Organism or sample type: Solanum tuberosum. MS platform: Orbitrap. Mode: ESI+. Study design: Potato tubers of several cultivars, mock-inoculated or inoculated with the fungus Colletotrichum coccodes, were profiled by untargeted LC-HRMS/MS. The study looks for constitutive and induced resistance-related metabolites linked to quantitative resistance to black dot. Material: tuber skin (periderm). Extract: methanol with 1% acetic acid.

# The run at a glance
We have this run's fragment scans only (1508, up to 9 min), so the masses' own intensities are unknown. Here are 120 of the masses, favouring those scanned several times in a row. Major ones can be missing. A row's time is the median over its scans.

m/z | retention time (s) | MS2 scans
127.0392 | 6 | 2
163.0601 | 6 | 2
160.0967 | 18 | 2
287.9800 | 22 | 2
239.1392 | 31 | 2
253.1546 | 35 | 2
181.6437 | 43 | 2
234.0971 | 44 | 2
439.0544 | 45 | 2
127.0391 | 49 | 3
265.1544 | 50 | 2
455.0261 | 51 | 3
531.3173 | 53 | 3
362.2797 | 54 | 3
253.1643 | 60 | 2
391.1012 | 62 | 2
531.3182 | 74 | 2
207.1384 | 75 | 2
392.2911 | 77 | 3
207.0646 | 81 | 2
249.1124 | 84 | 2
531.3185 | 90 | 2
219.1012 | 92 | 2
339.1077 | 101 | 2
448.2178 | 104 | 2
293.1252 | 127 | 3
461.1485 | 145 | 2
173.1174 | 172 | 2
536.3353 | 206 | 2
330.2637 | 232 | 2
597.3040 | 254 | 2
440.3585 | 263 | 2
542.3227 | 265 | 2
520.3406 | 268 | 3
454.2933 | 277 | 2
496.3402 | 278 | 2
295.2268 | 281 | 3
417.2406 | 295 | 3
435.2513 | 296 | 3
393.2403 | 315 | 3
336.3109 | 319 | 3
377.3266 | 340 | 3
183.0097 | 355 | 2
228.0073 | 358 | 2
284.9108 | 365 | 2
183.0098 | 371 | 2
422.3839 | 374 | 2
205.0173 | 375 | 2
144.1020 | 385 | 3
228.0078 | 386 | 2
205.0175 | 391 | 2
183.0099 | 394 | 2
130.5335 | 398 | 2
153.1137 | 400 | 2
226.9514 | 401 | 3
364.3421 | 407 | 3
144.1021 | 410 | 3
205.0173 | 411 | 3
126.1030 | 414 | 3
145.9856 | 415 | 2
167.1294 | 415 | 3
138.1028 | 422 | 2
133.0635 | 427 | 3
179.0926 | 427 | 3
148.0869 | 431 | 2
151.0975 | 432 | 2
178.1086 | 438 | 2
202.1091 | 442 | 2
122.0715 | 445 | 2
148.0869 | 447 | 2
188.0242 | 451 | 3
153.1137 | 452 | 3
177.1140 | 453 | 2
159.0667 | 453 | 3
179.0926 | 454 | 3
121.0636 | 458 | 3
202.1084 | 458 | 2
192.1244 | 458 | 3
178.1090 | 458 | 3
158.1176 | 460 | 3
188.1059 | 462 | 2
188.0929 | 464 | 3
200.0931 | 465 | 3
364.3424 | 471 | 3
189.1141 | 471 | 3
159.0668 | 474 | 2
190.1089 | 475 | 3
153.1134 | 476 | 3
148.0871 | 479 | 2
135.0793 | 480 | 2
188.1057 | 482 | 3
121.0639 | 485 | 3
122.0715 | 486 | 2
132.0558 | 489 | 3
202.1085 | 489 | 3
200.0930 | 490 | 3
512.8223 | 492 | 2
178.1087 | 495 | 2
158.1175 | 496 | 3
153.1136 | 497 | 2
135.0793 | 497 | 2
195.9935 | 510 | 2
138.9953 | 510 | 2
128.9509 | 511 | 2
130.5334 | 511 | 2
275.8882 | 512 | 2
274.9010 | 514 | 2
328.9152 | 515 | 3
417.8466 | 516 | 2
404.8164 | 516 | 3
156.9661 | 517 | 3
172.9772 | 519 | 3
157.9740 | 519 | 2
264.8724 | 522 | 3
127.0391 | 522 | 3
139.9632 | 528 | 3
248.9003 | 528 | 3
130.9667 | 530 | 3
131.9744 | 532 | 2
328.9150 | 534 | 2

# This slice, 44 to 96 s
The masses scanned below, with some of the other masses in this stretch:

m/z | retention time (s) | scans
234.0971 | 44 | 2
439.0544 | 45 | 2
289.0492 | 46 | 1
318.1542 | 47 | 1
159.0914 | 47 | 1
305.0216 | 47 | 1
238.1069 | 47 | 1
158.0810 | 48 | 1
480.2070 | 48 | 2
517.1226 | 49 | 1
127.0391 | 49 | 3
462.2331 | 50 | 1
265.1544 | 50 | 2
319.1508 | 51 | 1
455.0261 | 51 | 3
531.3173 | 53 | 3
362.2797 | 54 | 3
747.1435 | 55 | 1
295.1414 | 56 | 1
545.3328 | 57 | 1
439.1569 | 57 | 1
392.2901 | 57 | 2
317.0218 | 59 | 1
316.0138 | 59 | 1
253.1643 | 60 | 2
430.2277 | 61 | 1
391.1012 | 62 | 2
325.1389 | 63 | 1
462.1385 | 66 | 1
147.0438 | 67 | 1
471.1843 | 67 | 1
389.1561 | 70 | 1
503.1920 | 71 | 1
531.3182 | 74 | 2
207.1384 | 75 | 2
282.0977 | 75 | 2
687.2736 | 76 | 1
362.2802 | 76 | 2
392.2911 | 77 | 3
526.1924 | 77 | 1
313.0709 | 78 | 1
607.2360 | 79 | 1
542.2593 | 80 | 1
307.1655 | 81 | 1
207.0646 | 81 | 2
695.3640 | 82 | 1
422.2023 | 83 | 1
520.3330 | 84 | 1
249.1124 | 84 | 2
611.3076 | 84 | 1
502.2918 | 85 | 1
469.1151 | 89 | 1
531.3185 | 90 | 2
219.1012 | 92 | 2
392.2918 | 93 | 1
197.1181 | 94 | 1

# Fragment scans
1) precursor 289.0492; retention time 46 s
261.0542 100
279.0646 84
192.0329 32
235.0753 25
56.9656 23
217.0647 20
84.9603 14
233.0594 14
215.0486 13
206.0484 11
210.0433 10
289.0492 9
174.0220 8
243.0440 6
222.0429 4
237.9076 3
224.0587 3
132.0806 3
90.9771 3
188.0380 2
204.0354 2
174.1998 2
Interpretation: Mass differences fit CO to 261.0542, C2H2O3 to 215.0486. No confident formula. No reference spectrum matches.

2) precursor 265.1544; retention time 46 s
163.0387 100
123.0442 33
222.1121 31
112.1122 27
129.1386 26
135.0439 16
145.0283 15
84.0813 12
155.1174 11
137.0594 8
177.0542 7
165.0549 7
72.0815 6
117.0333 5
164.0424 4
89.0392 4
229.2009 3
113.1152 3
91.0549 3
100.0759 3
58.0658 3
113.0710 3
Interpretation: Ion C14H21N2O3+, likely [M+H]+ of C14H20N2O3; structure open. Estimated probability 0.78.
Structure candidates for C14H20N2O3 [M+H]+, most likely first: N-(5-aminopentyl)-3-(3,4-dihydroxyphenyl)prop-2-enamide, NCCCCCNC(=O)C=Cc1ccc(O)c(O)c1 (in silico): 0.15 | other: 0.85
Assigned peaks: 72.0815 C4H10N+ | 84.0813 C5H10N+ | 112.1122 C7H14N+ | 117.0333 C8H5O+ | 123.0442 C7H7O2+ | 129.1386 C7H17N2+ | 135.0439 C8H7O2+ | 137.0594 C8H9O2+ | 145.0283 C9H5O2+ | 155.1174 C8H15N2O+ | 163.0387 C9H7O3+ | 165.0549 C9H9O3+ | 177.0542 C10H9O3+ loss of C4H12N2 | 222.1121 C12H16NO3+ loss of C2H5N

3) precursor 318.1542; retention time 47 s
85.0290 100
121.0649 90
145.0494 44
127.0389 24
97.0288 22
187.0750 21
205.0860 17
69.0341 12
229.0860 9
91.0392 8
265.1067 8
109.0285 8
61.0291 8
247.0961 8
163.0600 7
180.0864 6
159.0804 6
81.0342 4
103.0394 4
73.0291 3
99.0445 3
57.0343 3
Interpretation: Tentatively Salidroside, OCC1OC(OCCc2ccc(O)cc2)C(O)C(O)C1O or a related isomer (C14H20O7, [M+NH4]+). Estimated probability 0.69. Likely class: Organooxygen compounds.
Assigned peaks: 61.0291 C2H5O2+ | 69.0341 C4H5O+ | 81.0342 C5H5O+ | 85.0290 C4H5O2+ | 91.0392 C3H7O3+ | 97.0288 C5H5O2+ | 109.0285 C6H5O2+ | 121.0649 C8H9O+ | 127.0389 C6H7O3+ | 145.0494 C6H9O4+ | 159.0804 C11H11O+ | 163.0600 C6H11O5+ | 180.0864 C6H14NO5+ | 187.0750 C12H11O2+ | 205.0860 C12H13O3+ | 229.0860 C14H13O3+ | 247.0961 C14H15O4+ | 265.1067 C14H17O5+ loss of 2 H2O + NH3

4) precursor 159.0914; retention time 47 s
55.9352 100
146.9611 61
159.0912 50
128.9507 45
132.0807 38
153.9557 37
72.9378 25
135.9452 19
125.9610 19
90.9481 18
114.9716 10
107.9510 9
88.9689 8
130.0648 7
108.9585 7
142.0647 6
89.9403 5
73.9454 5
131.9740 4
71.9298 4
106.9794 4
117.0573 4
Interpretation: Reads as inorganic or metal-containing ion. Estimated probability 0.80.

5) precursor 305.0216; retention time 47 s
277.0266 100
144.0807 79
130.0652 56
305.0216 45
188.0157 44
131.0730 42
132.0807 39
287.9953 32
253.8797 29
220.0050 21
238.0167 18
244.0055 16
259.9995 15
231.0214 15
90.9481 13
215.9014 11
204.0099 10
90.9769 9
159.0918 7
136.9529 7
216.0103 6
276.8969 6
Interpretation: Likely iron adduct ion: FeC12H13N2O4+. Estimated probability 0.71.

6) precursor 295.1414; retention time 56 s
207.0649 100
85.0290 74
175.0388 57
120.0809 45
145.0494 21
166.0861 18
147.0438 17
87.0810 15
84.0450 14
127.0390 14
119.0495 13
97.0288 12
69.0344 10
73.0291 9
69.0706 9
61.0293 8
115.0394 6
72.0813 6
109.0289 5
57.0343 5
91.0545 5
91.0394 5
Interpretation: Small ions: 120.0809 C8H10N+, 115.0394 C5H7O3+, 87.0810 C5H11O+, 85.0290 C4H5O2+, 84.0450 C4H6NO+, 73.0291 C3H5O2+, 72.0813 C4H10N+, 69.0706 C5H9+, 69.0344 C4H5O+, 61.0293 C2H5O2+, 57.0343 C3H5O+. No confident formula. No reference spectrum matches.

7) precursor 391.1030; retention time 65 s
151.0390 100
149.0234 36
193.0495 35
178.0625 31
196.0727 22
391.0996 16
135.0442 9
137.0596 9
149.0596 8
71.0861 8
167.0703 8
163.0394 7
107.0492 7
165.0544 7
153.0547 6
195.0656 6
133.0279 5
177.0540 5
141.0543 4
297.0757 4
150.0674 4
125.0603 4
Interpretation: Ion formula probably C19H19O9+. Estimated probability 0.65.
Assigned peaks: 71.0861 C5H11+ | 107.0492 C7H7O+ | 125.0603 C7H9O2+ | 133.0279 C8H5O2+ | 135.0442 C8H7O2+ | 137.0596 C8H9O2+ | 141.0543 C7H9O3+ | 149.0234 C8H5O3+ | 149.0596 C9H9O2+ | 151.0390 C8H7O3+ | 153.0547 C8H9O3+ | 163.0394 C9H7O3+ | 165.0544 C9H9O3+ | 167.0703 C9H11O3+ | 177.0540 C10H9O3+ | 178.0625 C10H10O3+• | 193.0495 C10H9O4+ | 195.0656 C10H11O4+ | 196.0727 C10H12O4+• | 297.0757 C17H13O5+ loss of C2H6O4 | 391.0996 precursor

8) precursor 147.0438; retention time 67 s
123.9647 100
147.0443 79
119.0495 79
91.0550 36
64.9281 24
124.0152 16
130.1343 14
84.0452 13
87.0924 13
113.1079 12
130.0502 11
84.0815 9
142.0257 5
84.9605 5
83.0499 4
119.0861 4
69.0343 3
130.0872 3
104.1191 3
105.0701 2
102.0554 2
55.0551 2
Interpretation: The ion is C9H7O2+. Possibly formed in the source. Some main peaks are unassigned, so the spectrum may be mixed.

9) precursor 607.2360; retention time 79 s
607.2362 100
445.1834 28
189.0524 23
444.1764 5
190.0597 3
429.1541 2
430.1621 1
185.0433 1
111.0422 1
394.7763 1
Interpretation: Ion C28H40NaO13+, likely [M+Na]+ of C28H40O13; structure open. Estimated probability 0.97. Likely class: Lignan glycosides.
Structure candidates for C28H40O13 [M+Na]+, most likely first: COc1cc(CC(CO)C(CO)Cc2cc(OC)c(OC3OC(CO)C(O)C(O)C3O)c(OC)c2)cc(OC)c1O: 0.45 | COCC(Cc1cc(OC)c(O)c(OC)c1)C(COC1OC(CO)C(O)C(O)C1O)Cc1cc(O)c(O)c(OC)c1: 0.04 | COc1cc(CC(CO)C(COC2OC(CO)C(O)C(O)C2O)Cc2cc(OC)c(O)c(OC)c2)cc(OC)c1O: 0.03 | other: 0.48
Assigned peaks: 189.0524 C9H10NaO3+ | 429.1541 C21H26NaO8+ | 444.1764 C22H29NaO8+• | 445.1834 C22H30NaO8+ | 607.2362 precursor

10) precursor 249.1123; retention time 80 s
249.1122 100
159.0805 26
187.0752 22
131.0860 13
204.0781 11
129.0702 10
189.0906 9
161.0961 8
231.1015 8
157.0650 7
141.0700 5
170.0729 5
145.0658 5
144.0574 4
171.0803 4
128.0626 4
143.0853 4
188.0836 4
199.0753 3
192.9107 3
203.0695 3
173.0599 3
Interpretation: The ion is C14H17O4+. Estimated probability 1.00.
Assigned peaks: 128.0626 C10H8+• | 129.0702 C10H9+ | 131.0860 C10H11+ | 141.0700 C11H9+ | 143.0853 C11H11+ | 144.0574 C10H8O+• | 145.0658 C10H9O+ | 157.0650 C11H9O+ loss of C3H8O3 | 159.0805 C11H11O+ loss of C3H6O3 | 161.0961 C11H13O+ loss of C3H4O3 | 170.0729 C12H10O+• | 171.0803 C12H11O+ loss of C2H6O3 | 173.0599 C11H9O2+ loss of C3H8O2 | 187.0752 C12H11O2+ loss of C2H6O2 | 188.0836 C12H12O2+• | 189.0906 C12H13O2+ loss of C2H4O2 | 199.0753 C13H11O2+ | 203.0695 C12H11O3+ loss of C2H6O | 204.0781 C12H12O3+• | 231.1015 C14H15O3+ loss of H2O | 249.1122 precursor

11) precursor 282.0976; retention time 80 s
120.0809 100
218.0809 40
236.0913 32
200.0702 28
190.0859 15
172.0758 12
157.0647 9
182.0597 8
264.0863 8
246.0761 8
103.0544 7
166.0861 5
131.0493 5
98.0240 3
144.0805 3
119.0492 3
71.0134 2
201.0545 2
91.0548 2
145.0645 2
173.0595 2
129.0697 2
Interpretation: Ion C13H16NO6+, likely [M+H]+ of C13H15NO6; structure open. Estimated probability 1.00. Likely class: Carboxylic acids and derivatives.
Structure candidates for C13H15NO6 [M+H]+, most likely first: O=C(O)CC(O)C(=O)NC(Cc1ccccc1)C(=O)O (in silico): 0.15 | O=C(CC(O)C(=O)O)NC(Cc1ccccc1)C(=O)O (in silico): 0.07 | other: 0.78
Assigned peaks: 103.0544 C8H7+ | 120.0809 C8H10N+ | 131.0493 C9H7O+ | 157.0647 C11H9O+ | 166.0861 C9H12NO2+ | 172.0758 C11H10NO+ | 182.0597 C12H8NO+ | 190.0859 C11H12NO2+ loss of C2H4O4 | 200.0702 C12H10NO2+ | 218.0809 C12H12NO3+ loss of CH2O2 + H2O | 236.0913 C12H14NO4+ loss of CH2O2 | 246.0761 C13H12NO4+ loss of 2 H2O | 264.0863 C13H14NO5+ loss of H2O

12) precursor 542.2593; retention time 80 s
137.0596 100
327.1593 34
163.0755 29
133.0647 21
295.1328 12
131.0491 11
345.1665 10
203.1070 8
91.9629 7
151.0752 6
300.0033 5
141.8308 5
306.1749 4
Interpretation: Tentatively Secoisolariciresinol monoglucoside, COc1cc(CC(CO)C(COC2OC(CO)C(O)C(O)C2O)Cc2ccc(O)c(OC)c2)ccc1O or a related isomer (C26H36O11, [M+NH4]+). Estimated probability 0.52. Likely class: Lignan glycosides.
Assigned peaks: 131.0491 C9H7O+ | 133.0647 C9H9O+ | 137.0596 C8H9O2+ | 151.0752 C9H11O2+ | 163.0755 C10H11O2+ | 203.1070 C13H15O2+ | 295.1328 C19H19O3+

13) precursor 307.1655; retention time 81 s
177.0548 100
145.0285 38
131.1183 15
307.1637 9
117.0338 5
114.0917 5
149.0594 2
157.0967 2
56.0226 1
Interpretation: C16H22N2O4, seen as [M+H]+. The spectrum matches N-(4-acetamidobutyl)-3-(4-hydroxy-3-methoxyphenyl)prop-2-enamide, Oc1ccc(C=CC(=O)NCCCCNC(C)=O)cc1OC (MSI level 2). Compound class: Phenylpropanoids and polyketides > Cinnamic acids and derivatives.
Assigned peaks: 114.0917 C6H12NO+ from *CCCCNC(C)=O | 117.0338 C8H5O+ | 131.1183 C6H15N2O+ from *NCCCCNC(C)=O | 145.0285 C9H5O2+ | 149.0594 C9H9O2+ from *C=Cc1ccc(O)c(OC)c1 | 157.0967 C7H13N2O2+ from *C(=O)NCCCCNC(C)=O | 177.0548 C10H9O3+ feruloyl acylium | 307.1637 precursor

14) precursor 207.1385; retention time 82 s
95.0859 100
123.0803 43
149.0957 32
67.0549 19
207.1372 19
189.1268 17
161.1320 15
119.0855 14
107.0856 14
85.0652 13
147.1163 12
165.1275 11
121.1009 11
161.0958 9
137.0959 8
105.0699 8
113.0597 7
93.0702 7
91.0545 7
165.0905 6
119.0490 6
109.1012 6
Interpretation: The ion is C13H19O2+. Estimated probability 1.00.
Structure candidates for C13H18O2 [M+H]+, most likely first: 4-Oxo-b-ionone, CC(=O)C=CC1=C(C)C(=O)CCC1(C)C: 0.08 | 3,5,5-trimethyl-4-[(E)-3-oxobut-1-enyl]cyclohex-2-en-1-one, CC(=O)C=CC1C(C)=CC(=O)CC1(C)C: 0.05 | other: 0.87
Assigned peaks: 67.0549 C5H7+ | 85.0652 C5H9O+ | 91.0545 C7H7+ | 93.0702 C7H9+ | 95.0859 C7H11+ | 105.0699 C8H9+ | 107.0856 C8H11+ | 109.1012 C8H13+ loss of C5H6O2 | 113.0597 C6H9O2+ loss of C7H10 | 119.0490 C8H7O+ loss of C5H12O | 119.0855 C9H11+ loss of C4H8O2 | 121.1009 C9H13+ loss of C4H6O2 | 123.0803 C8H11O+ loss of C5H8O | 137.0959 C9H13O+ loss of C4H6O | 147.1163 C11H15+ loss of C2H4O2 | 149.0957 C10H13O+ loss of C3H6O | 161.0958 C11H13O+ loss of C2H6O | 161.1320 C12H17+ loss of CH2O2 | 165.0905 C10H13O2+ loss of C3H6 | 165.1275 C11H17O+ loss of C2H2O | 189.1268 C13H17O+ loss of H2O | 207.1372 precursor

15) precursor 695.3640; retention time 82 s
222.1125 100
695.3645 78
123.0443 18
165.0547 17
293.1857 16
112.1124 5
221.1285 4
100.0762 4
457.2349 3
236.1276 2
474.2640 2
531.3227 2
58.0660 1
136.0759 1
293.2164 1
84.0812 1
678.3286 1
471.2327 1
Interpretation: The ion is C37H51N4O9+. Estimated probability 0.99. Likely class: Phenols.
Assigned peaks: 112.1124 C7H14N+ | 123.0443 C7H7O2+ | 165.0547 C9H9O3+ | 221.1285 C12H17N2O2+ | 222.1125 C12H16NO3+ | 293.1857 C16H25N2O3+ | 695.3645 precursor

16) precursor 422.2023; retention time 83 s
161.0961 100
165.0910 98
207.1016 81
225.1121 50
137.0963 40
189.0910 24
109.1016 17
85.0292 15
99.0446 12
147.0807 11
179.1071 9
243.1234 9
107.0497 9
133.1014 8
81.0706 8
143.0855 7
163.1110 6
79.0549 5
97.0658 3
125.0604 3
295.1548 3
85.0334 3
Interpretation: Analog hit: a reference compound | CC1=C(COC2OC(CO)C(O)C(O)C2O)C(C(CO)C(=O)O)CC1 | [M+NH4]+ | delta +42.0106 | +C2H2O. Formula C18H28O10, [M+NH4]+. The formula is firmer than the structure.
Assigned peaks: 79.0549 C6H7+ | 109.1016 C8H13+ | 137.0963 C9H13O+ | 147.0807 C10H11O+ | 161.0961 C11H13O+ | 163.1110 C11H15O+ | 165.0910 C10H13O2+ | 179.1071 C11H15O2+ | 189.0910 C12H13O2+ | 207.1016 C12H15O3+ | 225.1121 C12H17O4+

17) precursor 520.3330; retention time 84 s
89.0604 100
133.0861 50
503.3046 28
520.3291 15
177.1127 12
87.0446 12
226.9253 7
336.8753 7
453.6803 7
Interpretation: C22H46O12, [M+NH4]+: undecaethylene glycol or an isomer (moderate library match). OCCOCCOCCOCCOCCOCCOCCOCCOCCOCCOCCO. Class: Organic oxygen compounds / Organooxygen compounds.
Assigned peaks: 87.0446 C4H7O2+ | 89.0604 C4H9O2+ | 133.0861 C6H13O3+ | 177.1127 C8H17O4+ | 503.3046 C22H47O12+ loss of NH3 | 520.3291 precursor

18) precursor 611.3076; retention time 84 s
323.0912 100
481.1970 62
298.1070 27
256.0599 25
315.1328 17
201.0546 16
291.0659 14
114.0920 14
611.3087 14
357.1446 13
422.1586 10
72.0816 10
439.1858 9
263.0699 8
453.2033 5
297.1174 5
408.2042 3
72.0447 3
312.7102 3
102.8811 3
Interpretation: Ion C32H43N4O8+, likely [M+H]+ of C32H42N4O8; structure open. Estimated probability 0.91.
Structure candidates for C32H42N4O8 [M+H]+, most likely first: COc1cc(C2c3cc(O)c(OC)cc3C=C(C(=O)NCCCCNC(C)=O)C2C(=O)NCCCCNC(C)=O)ccc1O (in silico): 0.22 | other: 0.78
Assigned peaks: 72.0816 C4H10N+ | 114.0920 C6H12NO+ | 201.0546 C12H9O3+ | 256.0599 C14H10NO4+ | 263.0699 C17H11O3+ | 298.1070 C17H16NO4+ | 315.1328 C17H19N2O4+ | 357.1446 C19H21N2O5+ | 453.2033 C25H29N2O6+ | 481.1970 C26H29N2O7+ | 611.3087 precursor

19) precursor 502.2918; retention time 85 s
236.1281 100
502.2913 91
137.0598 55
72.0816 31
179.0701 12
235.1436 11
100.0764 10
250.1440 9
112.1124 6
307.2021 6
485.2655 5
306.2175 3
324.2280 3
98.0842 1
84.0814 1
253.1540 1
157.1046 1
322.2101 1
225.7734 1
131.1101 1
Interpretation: Ion C27H40N3O6+, likely [M+H]+ of C27H39N3O6; structure open. Estimated probability 1.00. Likely class: Phenols.
Structure candidates for C27H39N3O6 [M+H]+, most likely first: COc1cc(CCC(=O)NCCCCNCCCNC(=O)CCc2ccc(O)c(OC)c2)ccc1O (in silico): 0.16 | COc1ccc(CCC(=O)NCCCCNCCCNC(=O)CCc2ccc(OC)c(O)c2)cc1O (in silico): 0.03 | other: 0.81
Assigned peaks: 72.0816 C4H10N+ | 100.0764 C5H10NO+ | 112.1124 C7H14N+ | 137.0598 C8H9O2+ | 179.0701 C10H11O3+ | 235.1436 C13H19N2O2+ | 236.1281 C13H18NO3+ | 250.1440 C14H20NO3+ | 307.2021 C17H27N2O3+ | 485.2655 C27H37N2O6+ loss of NH3 | 502.2913 precursor

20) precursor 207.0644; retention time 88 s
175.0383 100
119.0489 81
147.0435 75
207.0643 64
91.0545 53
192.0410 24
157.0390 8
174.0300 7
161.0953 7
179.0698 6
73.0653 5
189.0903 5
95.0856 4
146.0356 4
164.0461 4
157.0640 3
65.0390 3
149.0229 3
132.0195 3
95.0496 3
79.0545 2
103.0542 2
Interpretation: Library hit: Sinapic acid; C11H12O5; [M+H-H2O]+; COc1cc(C=CC(=O)O)cc(OC)c1O. (Phenylpropanoids and polyketides / Cinnamic acids and derivatives).
Assigned peaks: 91.0545 C7H7+ benzyl/tropylium | 103.0542 C8H7+ | 119.0489 C8H7O+ loss of C3H4O3 | 147.0435 C9H7O2+ coumaroyl acylium | 149.0229 C8H5O3+ loss of C3H6O | 175.0383 C10H7O3+ loss of CH4O | 179.0698 C10H11O3+ loss of CO | 192.0410 C10H8O4+• | 207.0643 precursor

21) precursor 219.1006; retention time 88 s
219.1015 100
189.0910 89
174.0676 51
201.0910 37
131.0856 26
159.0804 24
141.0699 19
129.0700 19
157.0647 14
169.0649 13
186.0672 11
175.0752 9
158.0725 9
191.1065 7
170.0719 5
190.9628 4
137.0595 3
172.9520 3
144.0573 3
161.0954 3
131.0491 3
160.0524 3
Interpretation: Ion formula probably C13H15O3+. Estimated probability 0.77.
Assigned peaks: 129.0700 C10H9+ loss of C3H6O3 | 131.0856 C10H11+ loss of C3H4O3 | 141.0699 C11H9+ loss of C2H6O3 | 157.0647 C11H9O+ loss of C2H6O2 | 159.0804 C11H11O+ loss of C2H4O2 | 169.0649 C12H9O+ | 174.0676 C11H10O2+• | 175.0752 C11H11O2+ loss of C2H4O | 186.0672 C12H10O2+• | 189.0910 C12H13O2+ loss of CH2O | 191.1065 C12H15O2+ loss of CO | 201.0910 C13H13O2+ loss of H2O | 219.1015 precursor

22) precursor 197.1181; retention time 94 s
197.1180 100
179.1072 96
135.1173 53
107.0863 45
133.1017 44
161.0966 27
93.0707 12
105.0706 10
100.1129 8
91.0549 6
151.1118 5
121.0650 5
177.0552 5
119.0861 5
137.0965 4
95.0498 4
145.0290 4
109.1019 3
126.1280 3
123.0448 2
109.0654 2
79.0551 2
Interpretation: Neutral formula C11H16O3 ([M+H]+); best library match Loliolide, SMILES CC1(C)CC(O)CC2(C)OC(=O)C=C12. (Organoheterocyclic compounds > Benzofurans).
Assigned peaks: 79.0551 C6H7+ | 91.0549 C7H7+ | 93.0707 C7H9+ | 95.0498 C6H7O+ | 105.0706 C8H9+ loss of C3H8O3 | 107.0863 C8H11+ loss of C3H6O3 | 109.0654 C7H9O+ loss of C4H8O2 | 109.1019 C8H13+ loss of C3H4O3 | 119.0861 C9H11+ loss of C2H6O3 | 121.0650 C8H9O+ loss of C3H8O2 | 123.0448 C7H7O2+ loss of C4H10O | 133.1017 C10H13+ loss of CH2O2 + H2O | 135.1173 C10H15+ loss of CH2O3 | 137.0965 C9H13O+ loss of C2H4O2 | 151.1118 C10H15O+ loss of CH2O2 | 161.0966 C11H13O+ loss of 2 H2O | 179.1072 C11H15O2+ loss of H2O | 197.1180 precursor

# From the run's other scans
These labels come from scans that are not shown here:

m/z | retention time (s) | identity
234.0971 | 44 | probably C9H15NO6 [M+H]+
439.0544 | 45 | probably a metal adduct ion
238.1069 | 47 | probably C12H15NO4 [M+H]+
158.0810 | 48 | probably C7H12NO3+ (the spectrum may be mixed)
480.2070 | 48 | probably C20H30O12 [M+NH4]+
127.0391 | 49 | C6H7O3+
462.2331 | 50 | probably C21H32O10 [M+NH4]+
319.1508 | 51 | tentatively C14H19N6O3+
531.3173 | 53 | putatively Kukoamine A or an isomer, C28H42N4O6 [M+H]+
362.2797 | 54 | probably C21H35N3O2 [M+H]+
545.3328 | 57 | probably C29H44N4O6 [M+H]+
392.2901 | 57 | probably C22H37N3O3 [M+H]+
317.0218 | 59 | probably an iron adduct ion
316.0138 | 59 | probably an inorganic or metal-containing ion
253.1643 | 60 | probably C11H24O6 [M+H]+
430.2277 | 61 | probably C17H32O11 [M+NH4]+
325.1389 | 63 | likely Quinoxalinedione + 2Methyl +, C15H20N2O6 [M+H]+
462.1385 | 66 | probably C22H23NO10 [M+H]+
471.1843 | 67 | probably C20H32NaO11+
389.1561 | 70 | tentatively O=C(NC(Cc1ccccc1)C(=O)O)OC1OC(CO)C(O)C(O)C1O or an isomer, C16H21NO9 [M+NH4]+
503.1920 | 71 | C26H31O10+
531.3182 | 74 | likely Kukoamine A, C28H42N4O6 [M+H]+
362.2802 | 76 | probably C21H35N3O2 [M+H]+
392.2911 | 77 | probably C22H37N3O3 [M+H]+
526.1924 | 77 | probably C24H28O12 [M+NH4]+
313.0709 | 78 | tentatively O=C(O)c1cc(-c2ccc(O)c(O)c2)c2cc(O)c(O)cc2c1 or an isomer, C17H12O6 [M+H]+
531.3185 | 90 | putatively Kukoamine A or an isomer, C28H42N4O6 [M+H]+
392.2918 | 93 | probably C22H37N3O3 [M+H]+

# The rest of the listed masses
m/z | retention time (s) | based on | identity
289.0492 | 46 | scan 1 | not assigned
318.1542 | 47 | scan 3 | tentatively Salidroside or an isomer, C14H20O7 [M+NH4]+
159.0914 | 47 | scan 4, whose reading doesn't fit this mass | not assigned
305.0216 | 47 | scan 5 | probably an iron adduct ion
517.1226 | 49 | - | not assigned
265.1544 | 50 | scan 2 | probably C14H20N2O3 [M+H]+
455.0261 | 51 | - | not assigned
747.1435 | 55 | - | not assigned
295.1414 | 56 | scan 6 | not assigned
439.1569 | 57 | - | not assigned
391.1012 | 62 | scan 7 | tentatively C19H19O9+
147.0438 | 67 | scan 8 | probably C9H7O2+ (the spectrum may be mixed)
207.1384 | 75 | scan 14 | C13H19O2+
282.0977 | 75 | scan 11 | probably C13H15NO6 [M+H]+
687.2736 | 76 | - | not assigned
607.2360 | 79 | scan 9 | probably C28H40O13 [M+Na]+
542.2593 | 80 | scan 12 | tentatively Secoisolariciresinol monoglucoside or an isomer, C26H36O11 [M+NH4]+
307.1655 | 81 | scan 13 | putatively N-(4-acetamidobutyl)-3-(4-hydroxy-3-methoxyphenyl)prop-2-enamide, C16H22N2O4 [M+H]+
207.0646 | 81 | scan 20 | putatively Sinapic acid, C11H12O5 [M+H-H2O]+
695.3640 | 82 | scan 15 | C37H51N4O9+
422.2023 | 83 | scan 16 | probably C18H28O10 [M+NH4]+
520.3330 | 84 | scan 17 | tentatively undecaethylene glycol or an isomer, C22H46O12 [M+NH4]+, usually a lab contaminant
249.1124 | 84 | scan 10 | C14H17O4+
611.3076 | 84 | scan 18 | probably C32H42N4O8 [M+H]+
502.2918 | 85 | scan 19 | probably C27H39N3O6 [M+H]+
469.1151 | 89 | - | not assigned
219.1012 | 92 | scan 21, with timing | tentatively C13H15O3+, though it may just be [M+Na]+ of the molecule that gives 197.1181 (putatively Loliolide)
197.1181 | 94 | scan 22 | putatively Loliolide, C11H16O3 [M+H]+